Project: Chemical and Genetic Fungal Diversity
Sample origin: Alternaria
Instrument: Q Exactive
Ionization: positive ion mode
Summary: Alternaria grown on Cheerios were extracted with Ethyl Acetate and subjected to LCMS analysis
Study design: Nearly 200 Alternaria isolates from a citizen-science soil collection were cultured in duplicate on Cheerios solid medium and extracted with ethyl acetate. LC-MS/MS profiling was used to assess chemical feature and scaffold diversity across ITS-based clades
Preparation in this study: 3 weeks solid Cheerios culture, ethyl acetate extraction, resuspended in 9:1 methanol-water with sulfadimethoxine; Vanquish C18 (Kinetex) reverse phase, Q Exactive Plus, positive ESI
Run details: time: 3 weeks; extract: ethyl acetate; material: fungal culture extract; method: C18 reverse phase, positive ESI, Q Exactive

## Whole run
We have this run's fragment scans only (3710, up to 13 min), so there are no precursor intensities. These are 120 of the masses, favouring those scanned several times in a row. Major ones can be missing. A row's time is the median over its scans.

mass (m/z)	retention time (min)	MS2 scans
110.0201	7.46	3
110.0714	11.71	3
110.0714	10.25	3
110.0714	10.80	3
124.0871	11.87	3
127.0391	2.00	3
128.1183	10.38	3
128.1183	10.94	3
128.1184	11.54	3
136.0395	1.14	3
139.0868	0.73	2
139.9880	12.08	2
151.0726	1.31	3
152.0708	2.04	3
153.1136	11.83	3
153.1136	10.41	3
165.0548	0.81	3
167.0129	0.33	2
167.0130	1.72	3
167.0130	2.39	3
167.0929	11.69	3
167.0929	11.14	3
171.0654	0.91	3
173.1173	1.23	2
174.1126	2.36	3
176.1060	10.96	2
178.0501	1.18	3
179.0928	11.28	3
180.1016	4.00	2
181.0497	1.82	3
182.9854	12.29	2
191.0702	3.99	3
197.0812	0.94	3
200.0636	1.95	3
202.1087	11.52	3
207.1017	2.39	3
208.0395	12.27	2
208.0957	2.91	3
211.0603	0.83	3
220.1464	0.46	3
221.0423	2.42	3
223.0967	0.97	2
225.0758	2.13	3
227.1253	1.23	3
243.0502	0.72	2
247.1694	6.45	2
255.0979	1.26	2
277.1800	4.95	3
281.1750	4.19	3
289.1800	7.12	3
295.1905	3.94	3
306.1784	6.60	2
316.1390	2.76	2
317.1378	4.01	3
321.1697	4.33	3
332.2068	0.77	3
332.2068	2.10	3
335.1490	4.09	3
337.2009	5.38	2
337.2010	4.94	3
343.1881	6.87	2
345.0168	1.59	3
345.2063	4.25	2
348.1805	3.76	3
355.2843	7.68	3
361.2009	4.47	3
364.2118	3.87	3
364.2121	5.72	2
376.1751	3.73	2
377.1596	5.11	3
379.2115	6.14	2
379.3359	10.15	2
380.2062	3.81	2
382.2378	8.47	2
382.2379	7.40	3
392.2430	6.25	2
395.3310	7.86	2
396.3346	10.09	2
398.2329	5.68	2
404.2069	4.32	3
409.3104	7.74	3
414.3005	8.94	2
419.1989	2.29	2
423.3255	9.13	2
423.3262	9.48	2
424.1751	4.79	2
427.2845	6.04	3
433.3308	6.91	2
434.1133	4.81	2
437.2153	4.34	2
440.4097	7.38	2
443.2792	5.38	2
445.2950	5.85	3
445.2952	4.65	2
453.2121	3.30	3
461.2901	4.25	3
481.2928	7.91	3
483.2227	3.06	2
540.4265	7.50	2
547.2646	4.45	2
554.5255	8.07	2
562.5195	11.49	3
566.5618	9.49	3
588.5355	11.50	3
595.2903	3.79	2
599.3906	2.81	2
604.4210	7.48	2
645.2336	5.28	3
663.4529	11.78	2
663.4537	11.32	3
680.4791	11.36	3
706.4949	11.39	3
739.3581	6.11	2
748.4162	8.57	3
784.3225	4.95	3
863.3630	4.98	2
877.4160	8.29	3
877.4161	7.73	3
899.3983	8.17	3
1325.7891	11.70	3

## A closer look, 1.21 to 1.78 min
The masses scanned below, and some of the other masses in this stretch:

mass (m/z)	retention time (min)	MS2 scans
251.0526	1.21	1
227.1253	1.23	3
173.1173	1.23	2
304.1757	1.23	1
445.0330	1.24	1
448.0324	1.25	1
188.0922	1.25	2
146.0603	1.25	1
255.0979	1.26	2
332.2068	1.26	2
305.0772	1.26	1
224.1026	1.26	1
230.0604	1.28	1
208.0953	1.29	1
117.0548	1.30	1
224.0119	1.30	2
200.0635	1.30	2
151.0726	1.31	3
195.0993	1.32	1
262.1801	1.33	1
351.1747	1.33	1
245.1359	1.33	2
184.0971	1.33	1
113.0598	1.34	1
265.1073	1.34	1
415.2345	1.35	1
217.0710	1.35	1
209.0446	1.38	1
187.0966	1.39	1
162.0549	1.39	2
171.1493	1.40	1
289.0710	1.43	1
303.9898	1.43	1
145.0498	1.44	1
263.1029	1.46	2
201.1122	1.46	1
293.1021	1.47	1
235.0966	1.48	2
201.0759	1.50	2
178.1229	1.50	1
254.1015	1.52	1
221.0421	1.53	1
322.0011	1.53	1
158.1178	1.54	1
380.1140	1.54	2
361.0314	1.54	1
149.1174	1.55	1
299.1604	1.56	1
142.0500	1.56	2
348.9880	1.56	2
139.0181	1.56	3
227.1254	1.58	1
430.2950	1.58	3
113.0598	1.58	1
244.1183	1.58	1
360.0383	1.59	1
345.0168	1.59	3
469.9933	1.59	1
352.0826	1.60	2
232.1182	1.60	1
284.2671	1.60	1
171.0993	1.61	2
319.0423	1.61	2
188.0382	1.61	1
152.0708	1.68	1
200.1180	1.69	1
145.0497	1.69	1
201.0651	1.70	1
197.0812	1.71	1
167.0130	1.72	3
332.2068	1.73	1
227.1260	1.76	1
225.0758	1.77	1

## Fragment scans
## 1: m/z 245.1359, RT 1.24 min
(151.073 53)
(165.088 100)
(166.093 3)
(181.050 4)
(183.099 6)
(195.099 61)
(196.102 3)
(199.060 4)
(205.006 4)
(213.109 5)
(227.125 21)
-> Ion formula probably C8H17N6O3+.
Peak assignments: 165.088 C6H9N6+; 183.099 C6H11N6O+ (C2H6O2 lost); 195.099 C7H11N6O+; 213.109 C7H13N6O2+ (CH4O lost); 227.125 C8H15N6O2+ (H2O lost)

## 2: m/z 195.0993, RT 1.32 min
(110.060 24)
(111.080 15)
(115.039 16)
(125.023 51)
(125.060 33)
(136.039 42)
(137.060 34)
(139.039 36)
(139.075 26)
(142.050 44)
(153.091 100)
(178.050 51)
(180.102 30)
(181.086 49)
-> Ion formula probably C9H16NaO3+. A better scan would help confirm this. Some main peaks are unassigned, so the spectrum may be mixed.

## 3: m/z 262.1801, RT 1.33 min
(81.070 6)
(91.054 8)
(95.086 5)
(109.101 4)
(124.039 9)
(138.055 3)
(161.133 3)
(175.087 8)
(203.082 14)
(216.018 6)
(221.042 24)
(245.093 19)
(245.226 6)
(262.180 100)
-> The ion is C16H24NO2+. A better scan would help confirm this.

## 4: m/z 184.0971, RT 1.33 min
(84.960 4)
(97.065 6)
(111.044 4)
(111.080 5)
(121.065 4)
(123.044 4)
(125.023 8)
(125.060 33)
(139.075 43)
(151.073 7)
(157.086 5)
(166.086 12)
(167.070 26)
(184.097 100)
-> C9H14NO3+; most likely C9H13NO3 as [M+H]+. No structure assigned.
Peak assignments: 97.065 C6H9O+ (C3H5NO2 lost); 111.044 C6H7O2+ (C3H7NO lost); 111.080 C7H11O+ (C2H3NO2 lost); 121.065 C8H9O+ (CH5NO2 lost); 123.044 C7H7O2+ (C2H7NO lost); 125.023 C6H5O3+ (C3H9N lost); 125.060 C7H9O2+ (C2H5NO lost); 139.075 C8H11O2+ (CH3NO lost); 157.086 C8H13O3+ (HCN lost); 166.086 C9H12NO2+ (H2O lost); 167.070 C9H11O3+ (NH3 lost); 184.097 C9H14NO3+ (precursor)
Structure candidates for C9H13NO3 [M+H]+, most likely first: 20% 3-Aipta, CC(=O)C1=C(O)C(C(C)C)NC1=O; 80% something else

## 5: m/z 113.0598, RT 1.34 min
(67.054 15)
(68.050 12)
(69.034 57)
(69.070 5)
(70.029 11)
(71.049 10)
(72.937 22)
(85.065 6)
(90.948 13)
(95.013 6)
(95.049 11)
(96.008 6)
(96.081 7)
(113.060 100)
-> The ion is C6H9O2+.
Peak assignments: 67.054 C5H7+ (CH2O2 lost); 69.034 C4H5O+ (C2H4O lost); 69.070 C5H9+ (CO2 lost); 71.049 C4H7O+ (C2H2O lost); 85.065 C5H9O+ (CO lost); 95.049 C6H7O+ (H2O lost); 113.060 C6H9O2+ (precursor)
Structure candidates for C6H10O3 [M+H-H2O]+, most likely first: 14% (Hydroxyethyl)methacrylate, C=C(C)C(=O)OCCO; 86% something else

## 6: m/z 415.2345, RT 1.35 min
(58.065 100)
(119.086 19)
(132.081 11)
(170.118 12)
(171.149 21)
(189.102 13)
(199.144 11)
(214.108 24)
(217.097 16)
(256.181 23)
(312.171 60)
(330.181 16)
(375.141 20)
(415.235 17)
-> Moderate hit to Tentoxin, CC(C)CC1NC(=O)C(C)N(C)C(=O)CNC(=O)C(=Cc2ccccc2)N(C)C1=O; C22H30N4O4 as [M+H]+. The formula is firmer than the structure. Compound class: Organic acids and derivatives / Carboxylic acids and derivatives.
Peak assignments: 58.065 C3H8N+; 132.081 C9H10N+; 171.149 C9H19N2O+; 189.102 C11H13N2O+; 199.144 C10H19N2O2+; 217.097 C12H13N2O2+; 256.181 C16H22N3+; 312.171 C18H22N3O2+; 330.181 C18H24N3O3+ (C4H7NO lost); 415.235 C22H31N4O4+ (precursor)

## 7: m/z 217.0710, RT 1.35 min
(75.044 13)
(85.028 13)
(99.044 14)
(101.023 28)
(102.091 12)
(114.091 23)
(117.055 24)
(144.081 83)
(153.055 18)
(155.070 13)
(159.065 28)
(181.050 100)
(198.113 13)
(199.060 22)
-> Mass differences fit H2O to 199.060, 2 H2O to 181.050, CH2O2 + H2O to 153.055, C5H8O4 to 85.028. Small ions: 159.065 C7H11O4+, 155.070 C8H11O3+, 153.055 C8H9O3+, 117.055 C5H9O3+, 101.023 C4H5O3+, 99.044 C5H7O2+, 85.028 C4H5O2+, 75.044 C3H7O2+.

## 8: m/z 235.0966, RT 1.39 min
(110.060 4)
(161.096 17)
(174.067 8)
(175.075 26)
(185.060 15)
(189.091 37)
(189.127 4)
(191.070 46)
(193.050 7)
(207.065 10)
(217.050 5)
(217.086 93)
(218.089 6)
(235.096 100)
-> C13H15O4+; most likely C13H14O4 as [M+H]+. No structure assigned.
Peak assignments: 161.096 C11H13O+ (C2H2O3 lost); 175.075 C11H11O2+ (C2H4O2 lost); 185.060 C12H9O2+; 189.091 C12H13O2+ (CH2O2 lost); 191.070 C11H11O3+ (C2H4O lost); 193.050 C10H9O4+ (C3H6 lost); 207.065 C11H11O4+ (C2H4 lost); 217.086 C13H13O3+ (H2O lost); 235.096 C13H15O4+ (precursor)

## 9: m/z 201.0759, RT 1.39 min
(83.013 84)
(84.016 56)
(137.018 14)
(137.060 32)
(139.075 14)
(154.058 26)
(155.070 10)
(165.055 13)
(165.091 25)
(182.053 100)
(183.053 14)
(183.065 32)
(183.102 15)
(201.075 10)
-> C9H13O5+; most likely C9H12O5 as [M+H]+. No structure assigned. Some main peaks are unassigned, so the spectrum may be mixed.

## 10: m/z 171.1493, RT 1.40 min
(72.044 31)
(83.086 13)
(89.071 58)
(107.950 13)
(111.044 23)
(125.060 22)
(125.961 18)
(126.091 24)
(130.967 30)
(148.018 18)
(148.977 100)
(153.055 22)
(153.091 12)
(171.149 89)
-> Ion formula probably C9H19N2O+.

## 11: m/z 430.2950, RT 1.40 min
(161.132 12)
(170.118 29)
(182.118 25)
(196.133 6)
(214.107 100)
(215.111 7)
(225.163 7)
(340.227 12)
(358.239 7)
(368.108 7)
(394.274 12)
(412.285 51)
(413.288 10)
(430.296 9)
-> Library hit: CCC(C)c1c(O)c(C(=O)C2C3C(C)CC(C)CC3C=CC2C2(C)OC2C)c(O)n1C; C26H39NO4; [M+H]+. Isomers are not excluded.
Peak assignments: 161.132 C12H17+; 170.118 C9H16NO2+ (piece *c1c(O)c(C(C)CC)n(C)c1O); 182.118 C10H16NO2+; 196.133 C11H18NO2+; 214.107 C10H16NO4+; 225.163 C17H21+; 340.227 C22H30NO2+ (C4H10O2 lost); 358.239 C22H32NO3+ (piece *C1C=CC2CC(C)CC(C)C2C1C(=O)c1c(O)c(C(C)CC)n(C)c1O); 394.274 C26H36NO2+ (2 H2O lost); 412.285 C26H38NO3+ (H2O lost); 430.296 C26H40NO4+ (precursor)

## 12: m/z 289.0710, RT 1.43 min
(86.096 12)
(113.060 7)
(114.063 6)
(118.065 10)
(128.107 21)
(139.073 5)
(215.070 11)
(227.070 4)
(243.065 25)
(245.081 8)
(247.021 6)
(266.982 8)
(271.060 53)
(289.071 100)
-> Mass differences fit H2O to 271.060, CO2 to 245.081, CH2O2 to 243.065, C2H2O3 to 215.070. Small ions: 128.107 C7H14NO+, 118.065 C8H8N+, 86.096 C5H12N+. Often a marker: 86.096 (leucine or isoleucine immonium); isomers are possible.

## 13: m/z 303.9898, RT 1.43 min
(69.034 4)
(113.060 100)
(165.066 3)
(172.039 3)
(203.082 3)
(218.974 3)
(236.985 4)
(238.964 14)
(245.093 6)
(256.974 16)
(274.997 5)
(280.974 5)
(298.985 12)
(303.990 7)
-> Ion formula probably C13H9Cl2NNaO2+. This ion alone may not settle the call.

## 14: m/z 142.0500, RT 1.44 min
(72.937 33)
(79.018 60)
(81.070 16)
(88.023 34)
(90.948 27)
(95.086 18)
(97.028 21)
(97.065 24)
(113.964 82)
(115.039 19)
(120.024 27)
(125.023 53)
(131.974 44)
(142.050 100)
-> The ion is C6H8NO3+. A better scan would help confirm this.

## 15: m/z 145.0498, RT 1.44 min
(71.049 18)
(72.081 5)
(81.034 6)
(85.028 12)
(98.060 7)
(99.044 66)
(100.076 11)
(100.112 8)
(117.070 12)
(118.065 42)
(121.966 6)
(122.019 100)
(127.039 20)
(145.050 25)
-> The ion is C6H9O4+.

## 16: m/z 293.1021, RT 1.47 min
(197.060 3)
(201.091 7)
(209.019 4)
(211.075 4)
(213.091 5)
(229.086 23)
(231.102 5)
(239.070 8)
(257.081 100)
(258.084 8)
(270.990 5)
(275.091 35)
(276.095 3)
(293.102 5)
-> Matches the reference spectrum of Altenuene. Formula C15H16O6, ion [M+H]+, structure C1C(O)C(O)C=C2c3cc(OC)cc(O)c3C(=O)OC12C. Isomers are not excluded. (Organoheterocyclic compounds / Benzopyrans).
Peak assignments: 197.060 C13H9O2+; 201.091 C13H13O2+ (C2H4O4 lost); 211.075 C14H11O2+; 213.091 C14H13O2+ (CH4O4 lost); 229.086 C14H13O3+ (CH2O2 + H2O lost); 231.102 C14H15O3+ (CH2O3 lost); 239.070 C15H11O3+ (3 H2O lost); 257.081 C15H13O4+ (2 H2O lost); 275.091 C15H15O5+ (H2O lost); 293.102 C15H17O6+ (precursor)

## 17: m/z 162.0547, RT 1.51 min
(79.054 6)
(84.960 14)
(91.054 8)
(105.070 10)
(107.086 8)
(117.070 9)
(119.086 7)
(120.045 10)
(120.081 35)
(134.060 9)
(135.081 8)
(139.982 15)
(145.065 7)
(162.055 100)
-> Ion formula probably C9H8NO2+.

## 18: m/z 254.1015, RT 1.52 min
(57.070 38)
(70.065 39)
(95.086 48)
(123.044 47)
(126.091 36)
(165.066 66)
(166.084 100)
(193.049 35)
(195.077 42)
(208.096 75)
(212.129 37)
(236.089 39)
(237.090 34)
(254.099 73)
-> Mass differences fit CH2O2 to 208.096. Small ions: 126.091 C7H12NO+, 123.044 C7H7O2+, 95.086 C7H11+, 70.065 C4H8N+, 57.070 C4H9+. Often a marker: 70.065 (proline immonium); isomers are possible.

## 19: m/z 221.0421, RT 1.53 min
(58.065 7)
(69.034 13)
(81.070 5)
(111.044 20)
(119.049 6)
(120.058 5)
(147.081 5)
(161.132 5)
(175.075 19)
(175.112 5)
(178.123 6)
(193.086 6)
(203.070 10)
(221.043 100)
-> C9H10NaO5+; most likely C9H10O5 as [M+Na]+. No structure assigned.

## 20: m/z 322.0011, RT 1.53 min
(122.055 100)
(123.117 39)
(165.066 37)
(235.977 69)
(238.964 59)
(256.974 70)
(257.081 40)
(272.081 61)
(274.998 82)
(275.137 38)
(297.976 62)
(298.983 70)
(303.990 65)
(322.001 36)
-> The ion is C13H11Cl2NNaO3+. This ion alone may not settle the call. Some main peaks are unassigned, so the spectrum may be mixed.

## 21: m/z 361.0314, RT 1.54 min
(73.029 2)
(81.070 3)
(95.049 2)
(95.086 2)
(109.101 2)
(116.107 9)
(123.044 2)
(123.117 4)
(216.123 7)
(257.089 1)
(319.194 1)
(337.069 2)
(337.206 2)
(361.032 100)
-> Small ions: 123.117 C9H15+, 123.044 C7H7O2+, 116.107 C6H14NO+, 109.101 C8H13+, 95.086 C7H11+, 95.049 C6H7O+, 81.070 C6H9+, 73.029 C3H5O2+.

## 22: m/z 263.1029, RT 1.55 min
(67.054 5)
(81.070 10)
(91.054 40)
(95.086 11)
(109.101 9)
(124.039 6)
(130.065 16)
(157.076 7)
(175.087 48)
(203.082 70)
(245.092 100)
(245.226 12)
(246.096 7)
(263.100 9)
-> C13H15N2O4+; most likely C13H14N2O4 as [M+H]+. No structure assigned. Class: Carboxylic acids and derivatives.
Peak assignments: 67.054 C5H7+; 81.070 C6H9+; 91.054 C7H7+; 95.086 C7H11+; 124.039 C6H6NO2+; 130.065 C9H8N+; 157.076 C10H9N2+; 175.087 C10H11N2O+ (C3H4O3 lost); 203.082 C11H11N2O2+ (C2H4O2 lost); 245.092 C13H13N2O3+ (H2O lost); 263.100 C13H15N2O4+ (precursor)
Structure candidates for C13H14N2O4 [M+H]+, most likely first: 46% O=C(O)CC1NC(=O)C(Cc2ccccc2)NC1=O; 54% something else

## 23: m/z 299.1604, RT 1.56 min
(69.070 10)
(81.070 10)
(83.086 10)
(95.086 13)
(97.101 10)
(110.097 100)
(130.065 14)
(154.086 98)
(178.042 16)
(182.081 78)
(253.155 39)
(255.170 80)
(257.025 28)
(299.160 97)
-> C14H23N2O5+; most likely C14H22N2O5 as [M+H]+. No structure assigned.
Peak assignments: 69.070 C5H9+; 81.070 C6H9+; 83.086 C6H11+; 95.086 C7H11+; 97.101 C7H13+; 110.097 C7H12N+; 130.065 C9H8N+; 154.086 C8H12NO2+; 182.081 C9H12NO3+; 253.155 C13H21N2O3+ (CH2O2 lost); 255.170 C13H23N2O3+ (CO2 lost); 299.160 C14H23N2O5+ (precursor)

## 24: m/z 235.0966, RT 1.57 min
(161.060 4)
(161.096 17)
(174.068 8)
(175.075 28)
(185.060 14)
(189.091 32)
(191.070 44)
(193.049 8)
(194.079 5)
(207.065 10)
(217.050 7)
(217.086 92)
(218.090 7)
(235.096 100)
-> The ion is C13H15O4+.
Peak assignments: 161.060 C10H9O2+ (C3H6O2 lost); 161.096 C11H13O+ (C2H2O3 lost); 175.075 C11H11O2+ (C2H4O2 lost); 185.060 C12H9O2+; 189.091 C12H13O2+ (CH2O2 lost); 191.070 C11H11O3+ (C2H4O lost); 193.049 C10H9O4+ (C3H6 lost); 207.065 C11H11O4+ (C2H4 lost); 217.086 C13H13O3+ (H2O lost); 235.096 C13H15O4+ (precursor)

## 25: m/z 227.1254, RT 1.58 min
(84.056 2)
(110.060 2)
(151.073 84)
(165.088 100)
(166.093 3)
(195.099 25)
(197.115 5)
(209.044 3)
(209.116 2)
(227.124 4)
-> Ion formula probably C8H15N6O2+. This ion alone may not settle the call.
Peak assignments: 165.088 C6H9N6+ (C2H6O2 lost); 195.099 C7H11N6O+ (CH4O lost); 197.115 C7H13N6O+ (CH2O lost); 227.124 C8H15N6O2+ (precursor)

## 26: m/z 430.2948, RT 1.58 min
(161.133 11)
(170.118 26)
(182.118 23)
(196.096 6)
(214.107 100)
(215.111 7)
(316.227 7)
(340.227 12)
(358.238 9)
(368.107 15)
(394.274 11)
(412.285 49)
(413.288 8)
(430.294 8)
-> Level 2: C26H39NO4 | [M+H]+ | CCC(C)c1c(O)c(C(=O)C2C3C(C)CC(C)CC3C=CC2C2(C)OC2C)c(O)n1C Regioisomers cannot be ruled out by MS2.
Peak assignments: 161.133 C12H17+; 170.118 C9H16NO2+ (piece *c1c(O)c(C(C)CC)n(C)c1O); 182.118 C10H16NO2+; 196.096 C10H14NO3+ (piece *C(=O)c1c(O)c(C(C)CC)n(C)c1O); 214.107 C10H16NO4+; 316.227 C20H30NO2+; 340.227 C22H30NO2+ (C4H10O2 lost); 358.238 C22H32NO3+ (piece *C1C=CC2CC(C)CC(C)C2C1C(=O)c1c(O)c(C(C)CC)n(C)c1O); 394.274 C26H36NO2+ (2 H2O lost); 412.285 C26H38NO3+ (H2O lost); 430.294 C26H40NO4+ (precursor)

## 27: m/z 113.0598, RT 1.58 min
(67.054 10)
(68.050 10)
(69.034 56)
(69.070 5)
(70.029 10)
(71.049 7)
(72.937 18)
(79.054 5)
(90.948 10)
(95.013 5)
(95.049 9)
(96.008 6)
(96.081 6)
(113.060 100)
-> The ion is C6H9O2+.
Peak assignments: 67.054 C5H7+ (CH2O2 lost); 69.034 C4H5O+ (C2H4O lost); 69.070 C5H9+ (CO2 lost); 71.049 C4H7O+ (C2H2O lost); 95.049 C6H7O+ (H2O lost); 113.060 C6H9O2+ (precursor)
Structure candidates for C6H10O3 [M+H-H2O]+, most likely first: 14% (Hydroxyethyl)methacrylate, C=C(C)C(=O)OCCO; 86% something else

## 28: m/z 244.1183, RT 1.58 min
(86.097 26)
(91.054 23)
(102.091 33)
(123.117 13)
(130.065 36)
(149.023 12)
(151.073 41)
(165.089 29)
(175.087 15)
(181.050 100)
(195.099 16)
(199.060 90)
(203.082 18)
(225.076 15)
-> Ion formula probably C11H18NO5+. A better scan would help confirm this.
Peak assignments: 91.054 C7H7+; 123.117 C9H15+; 149.023 C8H5O3+; 181.050 C9H9O4+; 199.060 C9H11O5+ (C2H7N lost)

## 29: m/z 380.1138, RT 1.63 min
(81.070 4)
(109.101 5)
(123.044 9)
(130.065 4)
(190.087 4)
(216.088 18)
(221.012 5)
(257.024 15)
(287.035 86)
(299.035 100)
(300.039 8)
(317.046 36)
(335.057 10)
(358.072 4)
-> Formula candidates: C19H20ClN3NaO2+, score 0.17. Mass differences fit C2H7N to 335.057. Small ions: 123.044 C7H7O2+, 109.101 C8H13+.

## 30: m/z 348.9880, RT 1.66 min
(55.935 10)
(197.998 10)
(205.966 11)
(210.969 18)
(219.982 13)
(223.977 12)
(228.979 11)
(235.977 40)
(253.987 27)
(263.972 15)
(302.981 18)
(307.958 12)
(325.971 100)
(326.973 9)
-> Likely inorganic or metal-containing ion.

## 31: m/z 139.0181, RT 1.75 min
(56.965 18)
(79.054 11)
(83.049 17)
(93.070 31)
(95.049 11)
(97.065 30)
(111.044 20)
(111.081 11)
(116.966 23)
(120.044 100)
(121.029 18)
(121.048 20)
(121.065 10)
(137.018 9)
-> Not annotated.

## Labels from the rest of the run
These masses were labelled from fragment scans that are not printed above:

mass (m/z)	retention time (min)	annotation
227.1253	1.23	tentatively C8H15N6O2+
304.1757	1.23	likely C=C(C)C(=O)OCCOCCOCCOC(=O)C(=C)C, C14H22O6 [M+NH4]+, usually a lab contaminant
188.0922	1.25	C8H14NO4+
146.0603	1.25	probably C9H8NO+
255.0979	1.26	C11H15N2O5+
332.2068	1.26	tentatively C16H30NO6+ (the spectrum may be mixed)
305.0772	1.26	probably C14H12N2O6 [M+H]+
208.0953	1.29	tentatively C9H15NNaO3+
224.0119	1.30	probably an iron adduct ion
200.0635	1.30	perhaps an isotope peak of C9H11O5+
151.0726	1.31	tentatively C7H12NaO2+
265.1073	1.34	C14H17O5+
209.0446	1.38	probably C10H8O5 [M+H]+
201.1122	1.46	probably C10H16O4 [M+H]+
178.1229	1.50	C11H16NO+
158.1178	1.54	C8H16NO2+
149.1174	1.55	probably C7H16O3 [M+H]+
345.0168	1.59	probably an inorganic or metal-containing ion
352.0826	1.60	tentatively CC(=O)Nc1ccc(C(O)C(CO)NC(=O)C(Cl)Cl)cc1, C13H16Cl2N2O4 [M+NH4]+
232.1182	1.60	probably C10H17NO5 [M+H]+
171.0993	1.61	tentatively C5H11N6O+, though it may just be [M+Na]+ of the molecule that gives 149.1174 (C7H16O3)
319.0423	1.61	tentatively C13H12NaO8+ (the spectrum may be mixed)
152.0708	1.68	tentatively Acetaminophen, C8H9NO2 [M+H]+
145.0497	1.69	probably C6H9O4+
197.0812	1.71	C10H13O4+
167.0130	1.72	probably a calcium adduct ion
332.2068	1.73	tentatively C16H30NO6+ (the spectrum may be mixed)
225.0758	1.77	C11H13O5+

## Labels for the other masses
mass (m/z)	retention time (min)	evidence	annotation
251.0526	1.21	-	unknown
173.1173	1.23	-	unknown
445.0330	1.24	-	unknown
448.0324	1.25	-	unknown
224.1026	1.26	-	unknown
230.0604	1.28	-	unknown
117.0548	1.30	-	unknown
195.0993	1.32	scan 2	tentatively C9H16NaO3+ (the spectrum may be mixed)
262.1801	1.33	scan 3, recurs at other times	probably C16H24NO2+ (perhaps background, or a peak's tail)
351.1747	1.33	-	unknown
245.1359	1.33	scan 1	tentatively C8H17N6O3+
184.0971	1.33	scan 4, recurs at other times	probably C9H13NO3 [M+H]+ (perhaps background, or a peak's tail)
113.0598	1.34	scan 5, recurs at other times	C6H9O2+ (perhaps background, or a peak's tail)
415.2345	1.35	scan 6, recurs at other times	tentatively Tentoxin or an isomer, C22H30N4O4 [M+H]+ (perhaps background, or a peak's tail)
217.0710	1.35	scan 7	unknown
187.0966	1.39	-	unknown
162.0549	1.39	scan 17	tentatively C9H8NO2+
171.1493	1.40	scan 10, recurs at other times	tentatively C9H19N2O+ (perhaps background, or a peak's tail)
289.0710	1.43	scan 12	unknown
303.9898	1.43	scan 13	tentatively C13H9Cl2NNaO2+
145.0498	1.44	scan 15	probably C6H9O4+
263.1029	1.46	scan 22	probably C13H14N2O4 [M+H]+
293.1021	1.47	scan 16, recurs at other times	putatively Altenuene, C15H16O6 [M+H]+ (perhaps background, or a peak's tail)
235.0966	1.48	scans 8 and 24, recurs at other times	probably C13H14O4 [M+H]+ (perhaps background, or a peak's tail)
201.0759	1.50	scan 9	probably C9H12O5 [M+H]+ (the spectrum may be mixed)
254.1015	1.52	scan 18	unknown
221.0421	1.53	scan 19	probably C9H10O5 [M+Na]+
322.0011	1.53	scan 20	probably C13H11Cl2NNaO3+ (the spectrum may be mixed)
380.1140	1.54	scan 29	unknown
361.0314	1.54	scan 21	unknown
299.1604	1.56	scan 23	probably C14H22N2O5 [M+H]+
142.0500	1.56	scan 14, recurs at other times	probably C6H8NO3+ (perhaps background, or a peak's tail)
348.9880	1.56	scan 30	probably an inorganic or metal-containing ion
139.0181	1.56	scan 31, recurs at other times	unknown (perhaps background, or a peak's tail)
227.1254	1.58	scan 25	tentatively C8H15N6O2+
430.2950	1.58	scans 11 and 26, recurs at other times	putatively CCC(C)c1c(O)c(C(=O)C2C3C(C)CC(C)CC3C=CC2C2(C)OC2C)c(O)n1C, C26H39NO4 [M+H]+ (perhaps background, or a peak's tail)
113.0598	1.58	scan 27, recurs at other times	C6H9O2+ (perhaps background, or a peak's tail)
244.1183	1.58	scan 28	tentatively C11H18NO5+
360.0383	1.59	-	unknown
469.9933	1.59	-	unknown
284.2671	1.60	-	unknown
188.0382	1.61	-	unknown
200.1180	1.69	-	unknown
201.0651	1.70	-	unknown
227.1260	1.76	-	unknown